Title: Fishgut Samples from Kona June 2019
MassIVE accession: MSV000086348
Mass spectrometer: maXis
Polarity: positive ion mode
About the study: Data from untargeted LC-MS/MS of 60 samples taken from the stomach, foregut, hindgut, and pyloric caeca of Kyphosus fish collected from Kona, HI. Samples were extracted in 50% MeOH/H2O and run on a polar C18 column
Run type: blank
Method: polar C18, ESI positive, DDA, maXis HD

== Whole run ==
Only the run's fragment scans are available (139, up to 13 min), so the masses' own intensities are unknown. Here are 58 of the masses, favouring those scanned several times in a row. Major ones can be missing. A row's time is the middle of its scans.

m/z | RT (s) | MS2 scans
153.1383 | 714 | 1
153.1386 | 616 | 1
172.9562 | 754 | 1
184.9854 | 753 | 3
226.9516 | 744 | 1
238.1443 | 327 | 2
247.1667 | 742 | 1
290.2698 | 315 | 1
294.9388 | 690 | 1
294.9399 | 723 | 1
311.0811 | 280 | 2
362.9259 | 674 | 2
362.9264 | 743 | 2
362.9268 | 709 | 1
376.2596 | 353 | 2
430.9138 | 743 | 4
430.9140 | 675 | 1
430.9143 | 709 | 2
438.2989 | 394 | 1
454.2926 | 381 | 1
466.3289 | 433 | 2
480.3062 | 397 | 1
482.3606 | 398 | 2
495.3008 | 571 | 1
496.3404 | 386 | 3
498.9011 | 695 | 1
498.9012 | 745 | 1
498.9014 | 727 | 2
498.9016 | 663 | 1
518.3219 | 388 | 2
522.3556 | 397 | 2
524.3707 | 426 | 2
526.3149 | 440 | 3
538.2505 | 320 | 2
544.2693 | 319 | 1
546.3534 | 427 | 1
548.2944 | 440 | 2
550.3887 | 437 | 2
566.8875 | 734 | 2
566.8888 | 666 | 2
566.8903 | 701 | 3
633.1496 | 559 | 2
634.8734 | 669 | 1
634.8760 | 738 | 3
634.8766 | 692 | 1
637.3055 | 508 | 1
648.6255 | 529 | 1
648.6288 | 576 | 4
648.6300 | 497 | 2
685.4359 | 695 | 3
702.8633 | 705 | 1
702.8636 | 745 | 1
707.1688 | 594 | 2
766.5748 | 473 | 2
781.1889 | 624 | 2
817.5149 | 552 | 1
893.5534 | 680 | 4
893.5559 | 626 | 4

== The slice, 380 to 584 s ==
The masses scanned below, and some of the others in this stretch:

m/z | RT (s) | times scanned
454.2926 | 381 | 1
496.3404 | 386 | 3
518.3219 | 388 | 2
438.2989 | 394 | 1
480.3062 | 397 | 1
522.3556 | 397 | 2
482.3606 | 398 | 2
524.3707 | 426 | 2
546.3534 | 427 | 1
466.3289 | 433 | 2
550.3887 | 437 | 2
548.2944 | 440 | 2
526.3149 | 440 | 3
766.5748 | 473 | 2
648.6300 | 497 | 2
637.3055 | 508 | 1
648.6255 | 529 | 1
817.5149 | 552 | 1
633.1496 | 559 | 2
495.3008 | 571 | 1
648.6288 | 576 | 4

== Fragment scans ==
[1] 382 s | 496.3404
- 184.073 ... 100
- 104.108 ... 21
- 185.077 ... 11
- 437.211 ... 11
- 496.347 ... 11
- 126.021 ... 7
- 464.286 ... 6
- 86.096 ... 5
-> Lipid: LPC 16:0 (C24H50NO7P, [M+H]+). Branching and the place of the chain on the backbone are not determined.
Peak assignments:
  86.096 C5H12N+
  104.108 C5H14NO+
  184.073 C5H15NO4P+

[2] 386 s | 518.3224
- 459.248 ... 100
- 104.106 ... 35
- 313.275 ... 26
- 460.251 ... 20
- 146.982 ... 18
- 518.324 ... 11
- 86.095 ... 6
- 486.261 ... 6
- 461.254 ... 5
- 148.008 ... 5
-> Comes out with scan 1, and the two masses fit one molecule, C24H50NO7P, as [M+H]+ there and [M+Na]+ here. C24H50NO7P, [M+Na]+: LPC 16:0 or an isomer (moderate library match).
Peak assignments:
  86.095 C5H12N+
  104.106 C5H14NO+
  146.982 C2H5NaO4P+
  313.275 C19H37O3+
  459.248 C21H41NaO7P+
  518.324 C24H50NNaO7P+ precursor

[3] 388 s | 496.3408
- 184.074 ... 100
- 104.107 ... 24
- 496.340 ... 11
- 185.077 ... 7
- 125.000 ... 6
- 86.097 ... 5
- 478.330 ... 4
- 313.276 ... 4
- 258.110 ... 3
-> lysophosphatidylcholine; LPC 16:0; C24H50NO7P; [M+H]+.
Peak assignments:
  86.097 C5H12N+
  104.107 C5H14NO+
  125.000 C2H6O4P+
  184.074 C5H15NO4P+
  478.330 C24H49NO6P+
  496.340 C24H51NO7P+ precursor

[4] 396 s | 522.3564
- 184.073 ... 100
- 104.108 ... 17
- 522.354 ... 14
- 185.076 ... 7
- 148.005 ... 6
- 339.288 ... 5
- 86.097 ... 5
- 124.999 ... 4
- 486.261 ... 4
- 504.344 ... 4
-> lysophosphatidylcholine; LPC 18:1; C26H52NO7P; [M+H]+.
Peak assignments:
  86.097 C5H12N+
  184.073 C5H15NO4P+
  339.288 C21H39O3+
  522.354 C26H53NO7P+ precursor

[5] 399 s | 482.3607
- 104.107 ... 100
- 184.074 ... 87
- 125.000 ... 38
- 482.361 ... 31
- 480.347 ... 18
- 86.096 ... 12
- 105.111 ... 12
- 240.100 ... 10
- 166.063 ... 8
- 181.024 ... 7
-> C24H52NO6P, seen as [M+H]+: LPC O-16:0.
Peak assignments:
  86.096 C5H12N+
  104.107 C5H14NO+
  125.000 C2H6O4P+
  166.063 C5H13NO3P+
  184.074 C5H15NO4P+
  482.361 C24H53NO6P+ precursor

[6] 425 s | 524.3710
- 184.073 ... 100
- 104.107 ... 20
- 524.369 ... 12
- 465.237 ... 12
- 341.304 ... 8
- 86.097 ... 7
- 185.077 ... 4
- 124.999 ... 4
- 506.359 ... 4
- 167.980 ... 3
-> Fragments are those of a lysophosphatidylcholine. Mass fits LPC 18:0, C26H54NO7P, as [M+H]+.
Peak assignments:
  86.097 C5H12N+
  104.107 C5H14NO+
  124.999 C2H6O4P+
  184.073 C5H15NO4P+
  341.304 C21H41O3+
  506.359 C26H53NO6P+
  524.369 C26H55NO7P+ precursor

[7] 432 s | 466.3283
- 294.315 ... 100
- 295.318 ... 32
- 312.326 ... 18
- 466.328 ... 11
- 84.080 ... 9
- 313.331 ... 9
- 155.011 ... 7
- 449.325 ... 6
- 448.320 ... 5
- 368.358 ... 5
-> C23H49NO6P+; most likely C23H48NO6P as [M+H]+. No structure assigned.
Peak assignments:
  84.080 C5H10N+
  155.011 C3H8O5P+
  294.315 C20H40N+
  312.326 C20H42NO+
  448.320 C23H47NO5P+
  466.328 C23H49NO6P+ precursor
Candidates for C23H48NO6P [M+H]+, with the chance of each:
  CCCCCCCCC=CCCCCCCCCNCCOP(=O)(O)OCC(O)CO (in silico): 9%
  something else: 91%

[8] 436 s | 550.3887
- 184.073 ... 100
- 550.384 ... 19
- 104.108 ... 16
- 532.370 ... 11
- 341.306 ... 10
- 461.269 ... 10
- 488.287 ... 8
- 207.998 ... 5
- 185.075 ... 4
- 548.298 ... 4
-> Level 3: LPC 20:1 | C28H56NO7P | [M+H]+.
Peak assignments:
  104.108 C5H14NO+
  184.073 C5H15NO4P+
  341.306 C21H41O3+
  550.384 C28H57NO7P+ precursor

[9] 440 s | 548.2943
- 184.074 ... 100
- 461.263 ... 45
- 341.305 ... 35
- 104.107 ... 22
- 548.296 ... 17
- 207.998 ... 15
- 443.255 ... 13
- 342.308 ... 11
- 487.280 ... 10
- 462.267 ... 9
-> The ion is C24H48NNaO9P+.
Peak assignments:
  104.107 C5H14NO+
  207.998 C3H8NNaO6P+
  341.305 C21H41O3+
  487.280 C23H45NaO7P+
  548.296 C24H48NNaO9P+ precursor

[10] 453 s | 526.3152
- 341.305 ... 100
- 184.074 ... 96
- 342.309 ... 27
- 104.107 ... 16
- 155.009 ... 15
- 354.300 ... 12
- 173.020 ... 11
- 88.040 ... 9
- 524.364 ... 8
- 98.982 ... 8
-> A weak lead: LPS 18:0, C24H48NO9P, [M+H]+.
Peak assignments:
  88.040 C3H6NO2+
  104.107 C5H14NO+
  155.009 C3H8O5P+
  173.020 C3H10O6P+
  341.305 C21H41O3+
  354.300 C21H40NO3+

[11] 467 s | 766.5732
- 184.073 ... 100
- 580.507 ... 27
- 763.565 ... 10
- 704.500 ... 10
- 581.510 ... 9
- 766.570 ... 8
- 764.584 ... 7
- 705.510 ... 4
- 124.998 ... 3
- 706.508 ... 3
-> Lipid: PC O-36:5 (C44H80NO7P, [M+H]+).
Peak assignments:
  184.073 C5H15NO4P+
  704.500 C41H71NO6P+
  766.570 C44H81NO7P+ precursor

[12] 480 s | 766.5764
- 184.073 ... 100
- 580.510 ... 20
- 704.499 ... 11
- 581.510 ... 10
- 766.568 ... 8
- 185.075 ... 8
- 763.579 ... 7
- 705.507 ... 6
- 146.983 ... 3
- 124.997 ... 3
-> The ion is C44H81NO7P+. Likely class: Glycerophospholipids.
Peak assignments:
  184.073 C5H15NO4P+
  704.499 C41H71NO6P+
  766.568 C44H81NO7P+ precursor

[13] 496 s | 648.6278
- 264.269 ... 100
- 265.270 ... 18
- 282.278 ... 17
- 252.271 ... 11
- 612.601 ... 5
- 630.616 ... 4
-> Lipid: Cer 18:1;O2/24:1 (C42H81NO3, [M+H]+).
Peak assignments:
  264.269 C18H34N+
  282.278 C18H36NO+
  630.616 C42H80NO2+

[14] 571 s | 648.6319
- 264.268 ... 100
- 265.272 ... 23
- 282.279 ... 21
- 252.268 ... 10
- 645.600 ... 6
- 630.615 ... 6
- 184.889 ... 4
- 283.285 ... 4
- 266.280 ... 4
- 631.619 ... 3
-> ceramide; Cer 18:1;O2/24:1; C42H81NO3; [M+H]+.
Peak assignments:
  252.268 C17H34N+
  264.268 C18H34N+
  282.279 C18H36NO+
  630.615 C42H80NO2+

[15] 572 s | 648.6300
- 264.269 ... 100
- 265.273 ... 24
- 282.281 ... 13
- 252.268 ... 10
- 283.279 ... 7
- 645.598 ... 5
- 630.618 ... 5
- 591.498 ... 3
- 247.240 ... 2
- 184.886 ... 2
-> Fragments are those of a ceramide. Mass fits Cer 18:1;O2/24:1, C42H81NO3, as [M+H]+.
Peak assignments:
  252.268 C17H34N+
  264.269 C18H34N+
  282.281 C18H36NO+
  630.618 C42H80NO2+

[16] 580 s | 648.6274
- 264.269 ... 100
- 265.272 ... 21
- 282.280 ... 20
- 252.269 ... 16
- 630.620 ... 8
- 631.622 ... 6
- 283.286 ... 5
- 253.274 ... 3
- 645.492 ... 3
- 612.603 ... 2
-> Level 3: Cer 18:1;O2/24:1 | C42H81NO3 | [M+H]+.
Peak assignments:
  252.269 C17H34N+
  264.269 C18H34N+
  282.280 C18H36NO+
  630.620 C42H80NO2+

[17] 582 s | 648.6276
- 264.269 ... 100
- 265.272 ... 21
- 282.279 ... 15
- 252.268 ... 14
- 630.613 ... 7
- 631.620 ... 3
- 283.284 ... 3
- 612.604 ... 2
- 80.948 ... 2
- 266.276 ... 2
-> Cer 18:1;O2/24:1, C42H81NO3, [M+H]+; ceramide by its class-specific fragments.
Peak assignments:
  252.268 C17H34N+
  264.269 C18H34N+
  282.279 C18H36NO+

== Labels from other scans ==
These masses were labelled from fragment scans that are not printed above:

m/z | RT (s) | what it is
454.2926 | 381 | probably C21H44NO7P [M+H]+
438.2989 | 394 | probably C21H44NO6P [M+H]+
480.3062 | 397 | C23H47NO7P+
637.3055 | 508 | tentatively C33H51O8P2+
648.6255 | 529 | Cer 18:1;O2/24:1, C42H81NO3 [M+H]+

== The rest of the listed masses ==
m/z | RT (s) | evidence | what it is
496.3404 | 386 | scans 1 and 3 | LPC 16:0, C24H50NO7P [M+H]+
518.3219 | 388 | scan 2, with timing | probably [M+Na]+ of the molecule that gives 496.3404 (LPC 16:0)
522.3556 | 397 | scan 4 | LPC 18:1, C26H52NO7P [M+H]+
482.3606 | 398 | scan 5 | putatively LPC O-16:0, C24H52NO6P [M+H]+
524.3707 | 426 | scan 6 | LPC 18:0, C26H54NO7P [M+H]+
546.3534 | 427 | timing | probably [M+Na]+ of the molecule that gives 524.3707 (LPC 18:0)
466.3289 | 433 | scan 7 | probably C23H48NO6P [M+H]+
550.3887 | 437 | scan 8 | LPC 20:1, C28H56NO7P [M+H]+
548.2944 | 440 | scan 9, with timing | probably [M+Na]+ of the molecule that gives 526.3149 (tentatively LPS 18:0)
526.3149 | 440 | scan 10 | tentatively LPS 18:0, C24H48NO9P [M+H]+
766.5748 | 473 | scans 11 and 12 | PC O-36:5, C44H80NO7P [M+H]+
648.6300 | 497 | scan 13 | Cer 18:1;O2/24:1, C42H81NO3 [M+H]+
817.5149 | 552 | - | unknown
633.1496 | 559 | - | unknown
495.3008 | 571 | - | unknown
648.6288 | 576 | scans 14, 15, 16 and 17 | Cer 18:1;O2/24:1, C42H81NO3 [M+H]+

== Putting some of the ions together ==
- At 386 s, 2 masses probably come from one molecule, LPC 16:0 (C24H50NO7P): 496.3404 [M+H]+ and 518.3219 [M+Na]+.
- At 426 s, 2 masses probably come from one molecule, LPC 18:0 (C26H54NO7P): 524.3707 [M+H]+ and 546.3534 [M+Na]+.
- At 440 s, 2 masses probably come from one molecule, tentatively LPS 18:0 (C24H48NO9P): 526.3149 [M+H]+ and 548.2944 [M+Na]+.